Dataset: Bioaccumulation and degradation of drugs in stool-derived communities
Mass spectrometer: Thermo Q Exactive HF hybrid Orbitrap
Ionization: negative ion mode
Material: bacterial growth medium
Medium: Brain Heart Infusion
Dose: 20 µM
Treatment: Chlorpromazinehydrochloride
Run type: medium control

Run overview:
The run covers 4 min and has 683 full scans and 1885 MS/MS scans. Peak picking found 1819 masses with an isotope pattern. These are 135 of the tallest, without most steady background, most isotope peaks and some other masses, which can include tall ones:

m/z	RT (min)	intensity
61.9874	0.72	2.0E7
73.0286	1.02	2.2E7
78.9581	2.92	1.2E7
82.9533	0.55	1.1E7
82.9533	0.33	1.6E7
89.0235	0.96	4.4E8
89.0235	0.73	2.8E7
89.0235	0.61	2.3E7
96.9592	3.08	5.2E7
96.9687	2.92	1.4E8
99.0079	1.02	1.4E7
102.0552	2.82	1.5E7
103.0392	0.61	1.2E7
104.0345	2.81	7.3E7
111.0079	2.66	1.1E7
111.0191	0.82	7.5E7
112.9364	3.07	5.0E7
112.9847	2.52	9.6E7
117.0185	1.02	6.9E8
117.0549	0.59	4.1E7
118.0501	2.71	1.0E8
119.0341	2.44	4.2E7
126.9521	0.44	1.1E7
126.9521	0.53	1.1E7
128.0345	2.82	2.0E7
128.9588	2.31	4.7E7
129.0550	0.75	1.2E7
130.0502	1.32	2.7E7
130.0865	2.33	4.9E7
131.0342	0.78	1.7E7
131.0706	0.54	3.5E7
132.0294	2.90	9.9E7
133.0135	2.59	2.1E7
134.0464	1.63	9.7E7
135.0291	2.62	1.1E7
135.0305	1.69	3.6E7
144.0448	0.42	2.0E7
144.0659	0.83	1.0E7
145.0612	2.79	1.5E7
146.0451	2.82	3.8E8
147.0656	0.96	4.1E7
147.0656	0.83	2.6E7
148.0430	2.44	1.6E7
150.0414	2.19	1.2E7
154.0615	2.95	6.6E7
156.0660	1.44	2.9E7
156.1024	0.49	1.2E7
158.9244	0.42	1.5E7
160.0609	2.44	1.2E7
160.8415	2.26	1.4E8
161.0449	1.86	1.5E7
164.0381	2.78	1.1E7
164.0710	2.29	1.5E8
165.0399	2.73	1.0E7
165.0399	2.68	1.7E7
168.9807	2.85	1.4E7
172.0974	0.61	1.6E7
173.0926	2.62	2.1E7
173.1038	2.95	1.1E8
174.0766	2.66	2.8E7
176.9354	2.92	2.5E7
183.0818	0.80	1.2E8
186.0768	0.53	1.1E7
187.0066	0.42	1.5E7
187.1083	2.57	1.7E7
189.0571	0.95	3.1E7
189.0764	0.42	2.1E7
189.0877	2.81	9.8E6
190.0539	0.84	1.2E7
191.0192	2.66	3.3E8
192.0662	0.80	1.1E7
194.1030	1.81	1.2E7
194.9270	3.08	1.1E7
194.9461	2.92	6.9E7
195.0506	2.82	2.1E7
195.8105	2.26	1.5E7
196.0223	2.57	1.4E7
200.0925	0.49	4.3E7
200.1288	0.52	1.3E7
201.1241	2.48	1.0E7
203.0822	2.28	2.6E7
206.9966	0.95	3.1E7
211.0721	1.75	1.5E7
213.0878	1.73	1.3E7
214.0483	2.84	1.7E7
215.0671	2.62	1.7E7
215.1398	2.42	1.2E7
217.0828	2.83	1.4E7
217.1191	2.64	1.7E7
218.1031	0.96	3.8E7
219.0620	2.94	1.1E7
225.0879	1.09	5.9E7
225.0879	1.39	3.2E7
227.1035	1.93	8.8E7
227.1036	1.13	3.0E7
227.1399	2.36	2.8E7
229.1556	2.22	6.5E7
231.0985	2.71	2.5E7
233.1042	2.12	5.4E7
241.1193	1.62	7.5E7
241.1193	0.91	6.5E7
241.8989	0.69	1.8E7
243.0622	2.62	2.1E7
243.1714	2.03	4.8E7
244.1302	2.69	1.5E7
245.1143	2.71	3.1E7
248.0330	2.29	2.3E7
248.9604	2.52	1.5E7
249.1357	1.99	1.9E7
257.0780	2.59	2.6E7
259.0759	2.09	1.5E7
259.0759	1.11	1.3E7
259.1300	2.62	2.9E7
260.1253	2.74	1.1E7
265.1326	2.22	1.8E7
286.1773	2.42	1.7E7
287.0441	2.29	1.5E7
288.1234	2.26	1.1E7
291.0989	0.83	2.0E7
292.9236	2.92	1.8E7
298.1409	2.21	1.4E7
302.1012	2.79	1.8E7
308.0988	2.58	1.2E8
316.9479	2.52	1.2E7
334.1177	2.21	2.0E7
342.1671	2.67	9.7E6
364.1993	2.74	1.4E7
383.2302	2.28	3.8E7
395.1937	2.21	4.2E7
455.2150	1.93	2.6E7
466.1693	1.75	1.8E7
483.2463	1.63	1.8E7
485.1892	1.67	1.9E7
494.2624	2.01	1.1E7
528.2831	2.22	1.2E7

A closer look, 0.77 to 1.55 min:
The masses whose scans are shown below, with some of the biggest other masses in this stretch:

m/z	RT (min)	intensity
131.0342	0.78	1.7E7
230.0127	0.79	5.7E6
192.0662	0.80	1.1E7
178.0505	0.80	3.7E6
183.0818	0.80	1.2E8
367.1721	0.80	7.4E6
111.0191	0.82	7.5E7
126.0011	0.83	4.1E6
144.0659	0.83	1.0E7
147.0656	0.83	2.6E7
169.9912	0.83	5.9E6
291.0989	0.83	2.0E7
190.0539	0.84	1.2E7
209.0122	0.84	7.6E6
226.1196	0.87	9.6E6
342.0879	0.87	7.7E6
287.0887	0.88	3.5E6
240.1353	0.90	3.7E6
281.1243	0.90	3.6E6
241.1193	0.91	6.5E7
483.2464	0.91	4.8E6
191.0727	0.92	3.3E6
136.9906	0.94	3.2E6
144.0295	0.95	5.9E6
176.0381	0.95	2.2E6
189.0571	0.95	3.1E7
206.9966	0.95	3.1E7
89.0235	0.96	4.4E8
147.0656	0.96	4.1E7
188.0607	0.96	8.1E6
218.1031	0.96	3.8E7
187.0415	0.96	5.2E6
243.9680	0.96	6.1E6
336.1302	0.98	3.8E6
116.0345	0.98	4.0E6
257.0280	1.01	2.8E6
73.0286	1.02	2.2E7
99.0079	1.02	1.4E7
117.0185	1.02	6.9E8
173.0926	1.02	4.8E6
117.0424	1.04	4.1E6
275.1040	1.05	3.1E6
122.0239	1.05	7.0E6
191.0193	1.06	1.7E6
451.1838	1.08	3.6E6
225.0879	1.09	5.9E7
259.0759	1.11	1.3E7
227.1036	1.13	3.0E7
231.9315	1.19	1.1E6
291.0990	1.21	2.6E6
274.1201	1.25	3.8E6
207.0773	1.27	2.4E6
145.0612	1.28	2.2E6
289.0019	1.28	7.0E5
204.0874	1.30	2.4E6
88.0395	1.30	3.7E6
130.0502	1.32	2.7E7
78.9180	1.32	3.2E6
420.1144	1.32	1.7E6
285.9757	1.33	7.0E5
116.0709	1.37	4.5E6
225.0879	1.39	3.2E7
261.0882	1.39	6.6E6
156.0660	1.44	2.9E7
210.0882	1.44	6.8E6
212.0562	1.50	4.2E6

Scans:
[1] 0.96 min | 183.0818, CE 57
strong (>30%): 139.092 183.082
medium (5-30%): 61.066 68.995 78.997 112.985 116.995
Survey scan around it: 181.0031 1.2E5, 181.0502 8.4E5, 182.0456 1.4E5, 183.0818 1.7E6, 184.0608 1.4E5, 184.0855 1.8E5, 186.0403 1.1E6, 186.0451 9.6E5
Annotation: Losses from the precursor: CO2 to 139.092.

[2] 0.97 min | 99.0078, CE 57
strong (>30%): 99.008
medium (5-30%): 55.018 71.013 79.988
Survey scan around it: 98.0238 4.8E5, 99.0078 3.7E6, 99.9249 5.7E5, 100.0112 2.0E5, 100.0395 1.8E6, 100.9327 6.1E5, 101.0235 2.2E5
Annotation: Ion C4H3O3-, likely [M-H]- of C4H4O3; structure open.
Annotated peaks: 99.008 precursor | 71.013 C3H3O2- loss of CO | 55.018 C3H3O- loss of CO2
Ranked candidates for C4H4O3 [M-H]-: Succinic anhydride, O=C1CCC(=O)O1 (0.41) | 3-acetyloxiran-2-one, CC(=O)C1OC1=O (0.06) | dihydroxyfuran, Oc1ccoc1O (0.05) | something else (0.48)

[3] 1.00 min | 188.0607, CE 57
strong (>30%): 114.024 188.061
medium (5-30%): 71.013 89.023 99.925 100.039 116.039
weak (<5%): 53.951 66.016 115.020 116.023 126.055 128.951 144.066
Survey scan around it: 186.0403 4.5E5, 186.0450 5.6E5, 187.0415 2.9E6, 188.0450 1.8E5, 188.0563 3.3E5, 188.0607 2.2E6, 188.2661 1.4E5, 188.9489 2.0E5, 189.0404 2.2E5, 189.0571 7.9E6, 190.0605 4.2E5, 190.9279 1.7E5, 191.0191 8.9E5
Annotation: Unknown.

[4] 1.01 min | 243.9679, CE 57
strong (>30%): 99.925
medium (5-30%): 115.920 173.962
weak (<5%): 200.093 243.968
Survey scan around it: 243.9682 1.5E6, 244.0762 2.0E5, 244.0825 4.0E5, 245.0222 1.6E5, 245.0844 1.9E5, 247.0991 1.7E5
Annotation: Likely inorganic or metal-containing ion.

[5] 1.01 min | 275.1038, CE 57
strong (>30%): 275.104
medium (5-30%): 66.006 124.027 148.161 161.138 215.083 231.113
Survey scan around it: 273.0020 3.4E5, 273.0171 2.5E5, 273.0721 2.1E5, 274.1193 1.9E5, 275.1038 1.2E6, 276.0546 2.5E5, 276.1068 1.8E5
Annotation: Tentative composition C14H15N2O4-. A better scan would help confirm this.
Annotated peaks: 275.104 precursor | 231.113 C13H15N2O2- loss of CO2 | 215.083 C12H11N2O2- loss of C2H4O2

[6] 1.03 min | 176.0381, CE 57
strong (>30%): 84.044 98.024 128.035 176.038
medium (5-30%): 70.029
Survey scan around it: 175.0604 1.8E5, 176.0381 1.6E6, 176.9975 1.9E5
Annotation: [M-H]- of C6H11NO3S, probably N-formyl-l-methionine, CSCCC(NC=O)C(=O)O. Class: Carboxylic acids and derivatives.
Annotated peaks: 176.038 precursor | 128.035 C5H6NO3- loss of CH4S | 98.024 C4H4NO2- loss of C2H6OS | 84.044 C4H6NO- loss of C2H4O2S | 70.029 C3H4NO- loss of C3H6O2S
Ranked candidates for C6H11NO3S [M-H]-: N-formyl-l-methionine, CSCCC(NC=O)C(=O)O (0.74) | something else (0.26)

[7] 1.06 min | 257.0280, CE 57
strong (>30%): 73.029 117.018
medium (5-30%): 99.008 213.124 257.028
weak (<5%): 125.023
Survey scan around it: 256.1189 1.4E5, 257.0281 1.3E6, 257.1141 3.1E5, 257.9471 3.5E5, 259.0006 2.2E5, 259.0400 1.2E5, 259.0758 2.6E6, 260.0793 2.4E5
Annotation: Tentative composition C10H9O8-. A better scan would help confirm this.
Annotated peaks: 257.028 precursor | 125.023 C6H5O3- loss of C4H4O5 | 117.018 C4H5O4- loss of C6H4O4 | 99.008 C4H3O3- loss of C6H6O5 | 73.029 C3H5O2- loss of C7H4O6

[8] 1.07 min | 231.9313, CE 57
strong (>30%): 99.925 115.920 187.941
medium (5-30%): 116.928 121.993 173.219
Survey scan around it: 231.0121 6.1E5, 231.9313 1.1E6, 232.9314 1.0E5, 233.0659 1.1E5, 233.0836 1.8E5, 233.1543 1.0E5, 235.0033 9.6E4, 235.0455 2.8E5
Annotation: Likely inorganic or metal-containing ion.

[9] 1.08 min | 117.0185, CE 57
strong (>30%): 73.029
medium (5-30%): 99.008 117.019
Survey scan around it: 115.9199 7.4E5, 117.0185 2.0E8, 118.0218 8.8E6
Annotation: [M-H]- of C4H6O4, probably Succinic acid, O=C(O)CCC(=O)O.
Annotated peaks: 117.019 precursor | 99.008 C4H3O3- loss of H2O | 73.029 C3H5O2- loss of CO2
Ranked candidates for C4H6O4 [M-H]-: Succinic acid, O=C(O)CCC(=O)O (0.72) | something else (0.28)

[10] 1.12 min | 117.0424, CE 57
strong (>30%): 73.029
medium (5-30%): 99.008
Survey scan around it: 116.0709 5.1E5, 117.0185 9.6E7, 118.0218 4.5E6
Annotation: Tentative composition C2H5N4O2-. A better scan would help confirm this. The spectrum may be mixed.
Ranked candidates for C2H6N4O2 [M-H]-: Biurea, NC(=O)NNC(N)=O (0.18) | something else (0.82)

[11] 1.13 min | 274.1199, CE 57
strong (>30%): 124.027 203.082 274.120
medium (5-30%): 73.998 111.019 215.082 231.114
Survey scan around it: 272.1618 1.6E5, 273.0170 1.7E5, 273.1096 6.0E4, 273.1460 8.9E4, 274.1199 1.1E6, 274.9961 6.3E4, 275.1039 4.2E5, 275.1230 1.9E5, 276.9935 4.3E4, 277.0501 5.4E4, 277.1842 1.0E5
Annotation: Likely Cyclo(S-Phe-S-Gln), NC(=O)CCC1NC(=O)C(Cc2ccccc2)NC1=O or a close isomer (C14H17N3O3, [M-H]-). Class: Carboxylic acids and derivatives.
Annotated peaks: 274.120 precursor | 231.114 C13H15N2O2- loss of HNCO | 215.082 C12H11N2O2- loss of C2H5NO | 203.082 C11H11N2O2- loss of C3H5NO | 111.019 C4H3N2O2- loss of C10H13NO

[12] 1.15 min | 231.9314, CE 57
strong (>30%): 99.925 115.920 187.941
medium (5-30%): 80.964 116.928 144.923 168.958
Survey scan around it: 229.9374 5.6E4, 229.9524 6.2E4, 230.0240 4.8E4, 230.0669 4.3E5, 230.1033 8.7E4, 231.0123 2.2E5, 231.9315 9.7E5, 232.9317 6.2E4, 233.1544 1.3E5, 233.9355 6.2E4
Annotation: Likely inorganic or metal-containing ion.

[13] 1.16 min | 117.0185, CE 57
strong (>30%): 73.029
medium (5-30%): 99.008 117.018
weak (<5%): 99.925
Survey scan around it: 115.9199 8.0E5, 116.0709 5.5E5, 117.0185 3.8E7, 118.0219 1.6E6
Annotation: [M-H]- of C4H6O4, probably Succinic acid, O=C(O)CCC(=O)O.
Annotated peaks: 117.018 precursor | 99.008 C4H3O3- loss of H2O | 73.029 C3H5O2- loss of CO2
Ranked candidates for C4H6O4 [M-H]-: Succinic acid, O=C(O)CCC(=O)O (0.72) | something else (0.28)

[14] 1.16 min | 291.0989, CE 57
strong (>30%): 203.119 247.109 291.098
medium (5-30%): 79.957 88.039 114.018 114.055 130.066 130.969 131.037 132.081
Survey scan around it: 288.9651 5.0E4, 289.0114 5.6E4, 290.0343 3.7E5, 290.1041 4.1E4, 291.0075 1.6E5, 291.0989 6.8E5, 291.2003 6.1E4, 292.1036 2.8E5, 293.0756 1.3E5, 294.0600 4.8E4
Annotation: Losses from the precursor: CO2 to 247.109.

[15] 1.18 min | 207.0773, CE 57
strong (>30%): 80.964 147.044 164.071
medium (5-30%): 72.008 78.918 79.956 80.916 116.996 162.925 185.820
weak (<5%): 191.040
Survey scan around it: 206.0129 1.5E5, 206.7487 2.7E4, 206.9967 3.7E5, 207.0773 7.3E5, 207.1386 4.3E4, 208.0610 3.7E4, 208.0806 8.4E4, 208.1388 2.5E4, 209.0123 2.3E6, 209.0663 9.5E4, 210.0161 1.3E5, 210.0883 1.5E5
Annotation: [M-H]- of C10H12N2O3, probably N-carbamoylphenylalanine, NC(=O)NC(Cc1ccccc1)C(=O)O. Class: Carboxylic acids and derivatives.
Annotated peaks: 164.071 C9H10NO2- loss of HNCO | 147.044 C9H7O2- (piece *C(Cc1ccccc1)C(=O)O) | 72.008 C2H2NO2- loss of C8H9NO
Ranked candidates for C10H12N2O3 [M-H]-: N-carbamoylphenylalanine, NC(=O)NC(Cc1ccccc1)C(=O)O (0.76) | something else (0.24)

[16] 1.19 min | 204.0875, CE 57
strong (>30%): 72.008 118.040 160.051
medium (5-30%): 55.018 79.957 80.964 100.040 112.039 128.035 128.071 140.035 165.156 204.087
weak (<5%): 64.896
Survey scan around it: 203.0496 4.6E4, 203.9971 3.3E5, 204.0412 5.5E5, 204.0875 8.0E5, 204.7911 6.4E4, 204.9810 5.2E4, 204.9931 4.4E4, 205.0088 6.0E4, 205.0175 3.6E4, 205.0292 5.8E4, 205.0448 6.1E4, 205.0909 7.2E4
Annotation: Ion formula C8H14NO5-; adduct and structure open. The spectrum may be mixed.

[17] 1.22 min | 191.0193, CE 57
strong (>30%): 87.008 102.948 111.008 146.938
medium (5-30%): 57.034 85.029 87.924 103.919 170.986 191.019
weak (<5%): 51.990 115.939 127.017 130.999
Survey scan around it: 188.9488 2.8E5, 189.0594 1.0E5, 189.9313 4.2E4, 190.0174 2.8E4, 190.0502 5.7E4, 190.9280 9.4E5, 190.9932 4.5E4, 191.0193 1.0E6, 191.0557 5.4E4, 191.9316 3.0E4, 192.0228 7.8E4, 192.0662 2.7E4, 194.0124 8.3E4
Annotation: [M-H]- of C6H8O7, probably Citric acid, O=C(O)CC(O)(CC(=O)O)C(=O)O. Class: Carboxylic acids and derivatives. The spectrum may be mixed.
Annotated peaks: 191.019 precursor | 130.999 C4H3O5- (piece *C(O)(CC(=O)O)C(=O)O) | 111.008 C5H3O3- loss of CH4O4 | 87.008 C3H3O3- loss of C3H4O4 | 85.029 C4H5O2- loss of C2H2O5 | 57.034 C3H5O- loss of C3H2O6
Ranked candidates for C6H8O7 [M-H]-: Citric acid, O=C(O)CC(O)(CC(=O)O)C(=O)O (0.87) | something else (0.13)

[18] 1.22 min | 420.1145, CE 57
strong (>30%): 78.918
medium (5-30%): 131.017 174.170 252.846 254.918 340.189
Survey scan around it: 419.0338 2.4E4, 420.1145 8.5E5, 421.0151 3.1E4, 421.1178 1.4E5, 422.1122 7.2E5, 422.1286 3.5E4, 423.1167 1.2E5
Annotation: Tentative composition C17H23BrN7O-. A better scan would help confirm this.
Annotated peaks: 340.189 C17H22N7O- loss of HBr | 78.918 Br-

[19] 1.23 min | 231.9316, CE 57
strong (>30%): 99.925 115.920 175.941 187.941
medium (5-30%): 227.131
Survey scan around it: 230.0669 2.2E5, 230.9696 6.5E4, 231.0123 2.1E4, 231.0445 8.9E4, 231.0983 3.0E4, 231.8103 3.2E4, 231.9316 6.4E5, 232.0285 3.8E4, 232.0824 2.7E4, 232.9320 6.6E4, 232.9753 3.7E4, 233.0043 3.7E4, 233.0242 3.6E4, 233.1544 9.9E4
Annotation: Likely inorganic or metal-containing ion.

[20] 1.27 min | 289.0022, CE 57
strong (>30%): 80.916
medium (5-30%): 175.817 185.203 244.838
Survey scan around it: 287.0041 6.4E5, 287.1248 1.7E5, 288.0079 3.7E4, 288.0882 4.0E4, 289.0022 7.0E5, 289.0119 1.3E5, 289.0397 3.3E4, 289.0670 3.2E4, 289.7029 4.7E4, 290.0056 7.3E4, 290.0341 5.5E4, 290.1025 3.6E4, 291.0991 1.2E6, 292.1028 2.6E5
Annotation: Likely inorganic or metal-containing ion.

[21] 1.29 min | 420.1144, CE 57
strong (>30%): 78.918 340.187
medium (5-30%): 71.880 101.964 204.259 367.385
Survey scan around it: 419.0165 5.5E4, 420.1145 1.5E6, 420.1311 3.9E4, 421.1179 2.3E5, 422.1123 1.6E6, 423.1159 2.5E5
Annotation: Tentative composition C17H23BrN7O-. A better scan would help confirm this.
Annotated peaks: 340.187 C17H22N7O- loss of HBr | 78.918 Br-

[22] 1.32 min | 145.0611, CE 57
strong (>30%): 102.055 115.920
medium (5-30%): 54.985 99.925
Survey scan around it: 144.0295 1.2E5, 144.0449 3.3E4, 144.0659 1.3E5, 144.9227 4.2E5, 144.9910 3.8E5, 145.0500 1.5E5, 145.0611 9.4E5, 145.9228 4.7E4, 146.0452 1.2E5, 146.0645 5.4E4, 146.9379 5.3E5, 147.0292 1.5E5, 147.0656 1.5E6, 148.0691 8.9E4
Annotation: Ion C5H9N2O3-, likely [M-H]- of C5H10N2O3; structure open. Some main peaks are unassigned, so the spectrum may be mixed. The spectrum may be mixed.

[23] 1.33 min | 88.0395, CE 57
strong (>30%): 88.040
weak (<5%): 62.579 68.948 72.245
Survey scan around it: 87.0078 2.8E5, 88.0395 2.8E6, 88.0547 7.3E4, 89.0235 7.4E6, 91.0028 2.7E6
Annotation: Tentative composition C3H6NO2-. May be an in-source fragment.

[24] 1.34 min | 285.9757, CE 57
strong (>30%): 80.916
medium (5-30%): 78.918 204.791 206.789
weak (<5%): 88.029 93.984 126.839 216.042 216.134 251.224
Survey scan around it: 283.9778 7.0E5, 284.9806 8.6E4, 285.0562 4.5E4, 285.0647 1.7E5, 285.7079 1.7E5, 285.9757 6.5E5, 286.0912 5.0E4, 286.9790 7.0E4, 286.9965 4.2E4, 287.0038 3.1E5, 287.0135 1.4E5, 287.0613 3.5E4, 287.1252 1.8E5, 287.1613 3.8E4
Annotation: Likely inorganic or metal-containing ion.

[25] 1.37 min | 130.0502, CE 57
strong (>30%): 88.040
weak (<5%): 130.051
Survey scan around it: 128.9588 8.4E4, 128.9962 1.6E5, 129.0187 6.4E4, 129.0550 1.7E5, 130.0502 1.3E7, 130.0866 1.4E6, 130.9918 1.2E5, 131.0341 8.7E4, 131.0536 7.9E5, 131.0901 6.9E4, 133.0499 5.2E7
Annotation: Ion formula C5H8NO3-; adduct and structure open. A better scan would help confirm this.
Annotated peaks: 130.051 precursor | 88.040 C3H6NO2- loss of C2H2O
Ranked candidates for C5H9NO3 [M-H]-: N-acetylalanine, CC(=O)NC(C)C(=O)O (0.20) | N-Acetyl-beta-alanine, CC(=O)NCCC(=O)O (0.07) | something else (0.73)

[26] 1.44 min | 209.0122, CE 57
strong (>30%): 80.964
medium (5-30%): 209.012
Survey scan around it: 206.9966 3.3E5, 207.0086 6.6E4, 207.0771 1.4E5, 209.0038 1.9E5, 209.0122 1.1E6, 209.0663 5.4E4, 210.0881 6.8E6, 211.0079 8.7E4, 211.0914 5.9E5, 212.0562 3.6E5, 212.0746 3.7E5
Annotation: Ion C6H9O6S-, likely [M-H]- of C6H10O6S; structure open.
Annotated peaks: 209.012 precursor | 80.964 HO3S- loss of C6H8O3

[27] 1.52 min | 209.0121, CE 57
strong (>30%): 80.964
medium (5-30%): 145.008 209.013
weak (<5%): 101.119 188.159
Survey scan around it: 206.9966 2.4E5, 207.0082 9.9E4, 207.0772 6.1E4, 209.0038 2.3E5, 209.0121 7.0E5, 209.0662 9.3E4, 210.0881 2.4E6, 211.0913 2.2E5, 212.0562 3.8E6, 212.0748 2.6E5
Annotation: Tentative composition C6H9O6S-.
Annotated peaks: 209.013 precursor | 80.964 HO3S- loss of C6H8O3

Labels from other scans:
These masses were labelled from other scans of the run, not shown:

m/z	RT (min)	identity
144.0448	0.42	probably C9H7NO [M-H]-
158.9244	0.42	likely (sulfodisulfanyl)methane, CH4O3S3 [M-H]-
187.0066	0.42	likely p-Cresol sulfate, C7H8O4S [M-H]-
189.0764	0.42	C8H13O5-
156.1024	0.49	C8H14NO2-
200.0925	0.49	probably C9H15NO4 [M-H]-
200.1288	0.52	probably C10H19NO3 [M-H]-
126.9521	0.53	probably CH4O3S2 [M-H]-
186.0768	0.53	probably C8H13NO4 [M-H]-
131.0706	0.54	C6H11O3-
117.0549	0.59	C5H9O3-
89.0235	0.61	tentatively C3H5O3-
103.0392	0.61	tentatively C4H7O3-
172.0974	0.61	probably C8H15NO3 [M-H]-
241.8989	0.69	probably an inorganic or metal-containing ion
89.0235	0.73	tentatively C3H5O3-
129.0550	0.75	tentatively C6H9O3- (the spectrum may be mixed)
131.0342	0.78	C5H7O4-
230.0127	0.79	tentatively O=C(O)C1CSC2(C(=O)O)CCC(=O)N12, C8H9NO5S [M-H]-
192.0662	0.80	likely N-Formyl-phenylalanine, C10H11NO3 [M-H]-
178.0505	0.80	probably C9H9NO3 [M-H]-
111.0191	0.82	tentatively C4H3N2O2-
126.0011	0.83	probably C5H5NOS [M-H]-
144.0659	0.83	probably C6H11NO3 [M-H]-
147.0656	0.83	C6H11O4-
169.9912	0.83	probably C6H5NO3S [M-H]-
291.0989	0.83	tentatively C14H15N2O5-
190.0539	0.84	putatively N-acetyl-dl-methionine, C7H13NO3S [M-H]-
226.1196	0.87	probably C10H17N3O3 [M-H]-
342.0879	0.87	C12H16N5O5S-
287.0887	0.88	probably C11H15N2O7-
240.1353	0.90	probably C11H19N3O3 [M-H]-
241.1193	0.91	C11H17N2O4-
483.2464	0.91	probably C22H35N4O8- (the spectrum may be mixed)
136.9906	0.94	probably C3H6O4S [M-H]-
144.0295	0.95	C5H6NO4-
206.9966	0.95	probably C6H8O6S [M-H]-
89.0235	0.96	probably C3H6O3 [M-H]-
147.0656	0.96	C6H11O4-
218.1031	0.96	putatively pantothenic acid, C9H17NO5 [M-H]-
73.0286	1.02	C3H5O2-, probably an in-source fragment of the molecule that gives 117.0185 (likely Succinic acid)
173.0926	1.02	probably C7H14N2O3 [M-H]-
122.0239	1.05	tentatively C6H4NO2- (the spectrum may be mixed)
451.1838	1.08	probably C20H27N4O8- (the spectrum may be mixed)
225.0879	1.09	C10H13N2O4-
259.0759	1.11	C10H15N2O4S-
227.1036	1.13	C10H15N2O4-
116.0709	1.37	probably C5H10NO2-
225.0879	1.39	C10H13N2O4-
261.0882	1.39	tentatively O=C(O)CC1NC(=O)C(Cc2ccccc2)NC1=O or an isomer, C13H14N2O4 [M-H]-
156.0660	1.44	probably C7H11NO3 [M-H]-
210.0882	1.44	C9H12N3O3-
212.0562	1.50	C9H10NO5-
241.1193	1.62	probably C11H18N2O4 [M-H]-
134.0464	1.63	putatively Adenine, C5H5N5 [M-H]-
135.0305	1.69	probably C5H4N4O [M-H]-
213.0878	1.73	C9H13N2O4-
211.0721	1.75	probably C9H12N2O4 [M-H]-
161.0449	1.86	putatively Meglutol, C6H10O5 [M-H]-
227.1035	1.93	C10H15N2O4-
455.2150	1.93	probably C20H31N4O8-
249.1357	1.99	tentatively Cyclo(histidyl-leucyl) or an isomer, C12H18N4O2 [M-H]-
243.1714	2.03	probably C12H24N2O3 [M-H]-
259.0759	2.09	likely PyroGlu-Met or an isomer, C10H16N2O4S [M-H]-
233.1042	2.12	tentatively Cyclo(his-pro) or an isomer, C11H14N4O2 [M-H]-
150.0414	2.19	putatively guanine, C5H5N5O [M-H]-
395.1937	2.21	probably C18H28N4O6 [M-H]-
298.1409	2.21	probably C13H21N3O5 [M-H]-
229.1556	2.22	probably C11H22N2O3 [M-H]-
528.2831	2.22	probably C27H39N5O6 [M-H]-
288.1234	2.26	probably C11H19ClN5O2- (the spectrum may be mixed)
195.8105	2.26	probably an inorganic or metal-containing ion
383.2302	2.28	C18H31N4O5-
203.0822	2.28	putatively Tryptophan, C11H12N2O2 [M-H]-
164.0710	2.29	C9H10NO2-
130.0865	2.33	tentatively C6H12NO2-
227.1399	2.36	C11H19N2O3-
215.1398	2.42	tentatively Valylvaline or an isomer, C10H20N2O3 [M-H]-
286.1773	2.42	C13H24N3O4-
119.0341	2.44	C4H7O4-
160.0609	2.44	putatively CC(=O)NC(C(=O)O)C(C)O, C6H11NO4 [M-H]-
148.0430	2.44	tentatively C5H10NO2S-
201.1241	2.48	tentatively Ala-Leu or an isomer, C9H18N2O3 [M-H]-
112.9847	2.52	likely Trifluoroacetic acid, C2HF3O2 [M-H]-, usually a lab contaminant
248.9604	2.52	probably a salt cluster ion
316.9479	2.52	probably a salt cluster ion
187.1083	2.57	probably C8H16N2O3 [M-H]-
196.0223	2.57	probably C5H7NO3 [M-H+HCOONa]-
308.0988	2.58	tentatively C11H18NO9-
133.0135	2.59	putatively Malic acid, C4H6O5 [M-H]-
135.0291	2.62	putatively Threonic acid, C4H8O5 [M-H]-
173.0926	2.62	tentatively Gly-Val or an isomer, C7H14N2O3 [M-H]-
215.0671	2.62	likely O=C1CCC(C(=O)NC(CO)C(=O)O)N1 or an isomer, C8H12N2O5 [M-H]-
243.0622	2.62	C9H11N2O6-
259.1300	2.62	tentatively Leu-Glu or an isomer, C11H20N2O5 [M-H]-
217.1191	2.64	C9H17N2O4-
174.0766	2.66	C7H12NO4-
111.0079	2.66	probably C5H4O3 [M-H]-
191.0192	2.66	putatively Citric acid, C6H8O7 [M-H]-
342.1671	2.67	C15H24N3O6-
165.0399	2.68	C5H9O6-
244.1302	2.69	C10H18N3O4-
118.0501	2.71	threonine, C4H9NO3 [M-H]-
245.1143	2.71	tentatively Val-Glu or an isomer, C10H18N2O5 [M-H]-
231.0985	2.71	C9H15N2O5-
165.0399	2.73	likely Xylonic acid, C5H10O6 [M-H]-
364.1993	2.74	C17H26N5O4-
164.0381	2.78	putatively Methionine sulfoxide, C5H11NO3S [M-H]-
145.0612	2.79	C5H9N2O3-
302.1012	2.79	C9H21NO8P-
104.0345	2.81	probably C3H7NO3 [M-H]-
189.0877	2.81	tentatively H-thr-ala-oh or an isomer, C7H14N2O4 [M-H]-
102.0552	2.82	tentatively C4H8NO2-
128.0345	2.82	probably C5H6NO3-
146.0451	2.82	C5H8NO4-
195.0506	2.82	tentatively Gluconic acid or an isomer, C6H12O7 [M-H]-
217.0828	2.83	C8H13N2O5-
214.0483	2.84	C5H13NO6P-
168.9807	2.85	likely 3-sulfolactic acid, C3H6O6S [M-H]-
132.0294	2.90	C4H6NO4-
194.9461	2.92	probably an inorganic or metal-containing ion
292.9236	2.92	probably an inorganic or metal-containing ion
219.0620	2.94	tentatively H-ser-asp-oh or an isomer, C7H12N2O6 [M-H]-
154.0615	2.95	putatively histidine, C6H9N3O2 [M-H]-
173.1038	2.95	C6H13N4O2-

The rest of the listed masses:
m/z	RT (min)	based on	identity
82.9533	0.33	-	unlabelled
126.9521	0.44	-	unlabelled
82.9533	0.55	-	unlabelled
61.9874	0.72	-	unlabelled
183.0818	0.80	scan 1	unlabelled
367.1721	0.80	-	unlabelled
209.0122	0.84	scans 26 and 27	probably C6H10O6S [M-H]-
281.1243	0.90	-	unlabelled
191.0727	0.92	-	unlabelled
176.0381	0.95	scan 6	likely N-formyl-l-methionine, C6H11NO3S [M-H]-
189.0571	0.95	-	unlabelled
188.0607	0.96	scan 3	unlabelled
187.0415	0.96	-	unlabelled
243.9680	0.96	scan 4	probably an inorganic or metal-containing ion
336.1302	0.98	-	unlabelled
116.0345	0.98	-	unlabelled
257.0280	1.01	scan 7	tentatively C10H9O8-
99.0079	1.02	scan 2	probably C4H4O3 [M-H]-
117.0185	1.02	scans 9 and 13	likely Succinic acid, C4H6O4 [M-H]-
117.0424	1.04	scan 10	tentatively C2H5N4O2- (the spectrum may be mixed)
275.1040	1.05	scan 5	tentatively C14H15N2O4-
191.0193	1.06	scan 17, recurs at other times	likely Citric acid, C6H8O7 [M-H]- (the spectrum may be mixed) (perhaps background, or a peak's tail)
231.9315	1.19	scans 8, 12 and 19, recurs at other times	probably an inorganic or metal-containing ion (perhaps background, or a peak's tail)
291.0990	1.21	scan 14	unlabelled
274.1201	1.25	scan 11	likely Cyclo(S-Phe-S-Gln) or an isomer, C14H17N3O3 [M-H]-
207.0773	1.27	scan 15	likely N-carbamoylphenylalanine, C10H12N2O3 [M-H]-
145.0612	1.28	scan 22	probably C5H10N2O3 [M-H]- (the spectrum may be mixed)
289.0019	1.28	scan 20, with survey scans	probably an isotope peak of 287.0040
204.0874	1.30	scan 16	probably C8H14NO5- (the spectrum may be mixed)
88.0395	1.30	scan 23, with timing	C3H6NO2-, probably an in-source fragment of the molecule that gives 130.0502 (C5H8NO3-)
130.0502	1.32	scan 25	probably C5H8NO3-
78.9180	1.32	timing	probably an in-source fragment of the molecule that gives 420.1144 (tentatively C17H23BrN7O-)
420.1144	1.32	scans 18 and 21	tentatively C17H23BrN7O-
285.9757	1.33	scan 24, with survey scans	probably an isotope peak of 283.9778
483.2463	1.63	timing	probably [2M-H]- of the molecule that gives 241.1193 (C11H18N2O4)
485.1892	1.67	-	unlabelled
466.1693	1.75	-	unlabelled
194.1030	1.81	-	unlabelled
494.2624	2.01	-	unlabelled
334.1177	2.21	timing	probably [M+Cl]- of the molecule that gives 298.1409 (C13H21N3O5)
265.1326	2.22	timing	probably [M+Cl]- of the molecule that gives 229.1556 (C11H22N2O3)
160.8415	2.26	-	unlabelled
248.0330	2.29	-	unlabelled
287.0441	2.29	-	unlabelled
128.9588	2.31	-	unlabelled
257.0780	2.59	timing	probably [2M-H]- of the molecule that gives 196.0223 (C5H7NO3)
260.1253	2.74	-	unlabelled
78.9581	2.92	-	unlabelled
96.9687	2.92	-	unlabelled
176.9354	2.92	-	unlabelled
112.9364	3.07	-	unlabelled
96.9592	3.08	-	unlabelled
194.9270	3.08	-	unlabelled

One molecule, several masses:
- At 1.02 min, 2 masses probably come from one molecule, likely Succinic acid (C4H6O4): 117.0185 [M-H]- and 73.0286 fragment.
- At 1.62 min, 2 masses probably come from one molecule, C11H18N2O4: 241.1193 [M-H]- and 483.2463 [2M-H]-.
- At 2.21 min, 2 masses probably come from one molecule, C13H21N3O5: 298.1409 [M-H]- and 334.1177 [M+Cl]-.
- At 2.22 min, 2 masses probably come from one molecule, C11H22N2O3: 229.1556 [M-H]- and 265.1326 [M+Cl]-.
- At 2.57 min, 2 masses probably come from one molecule, C5H7NO3: 196.0223 [M-H+HCOONa]- and 257.0780 [2M-H]-.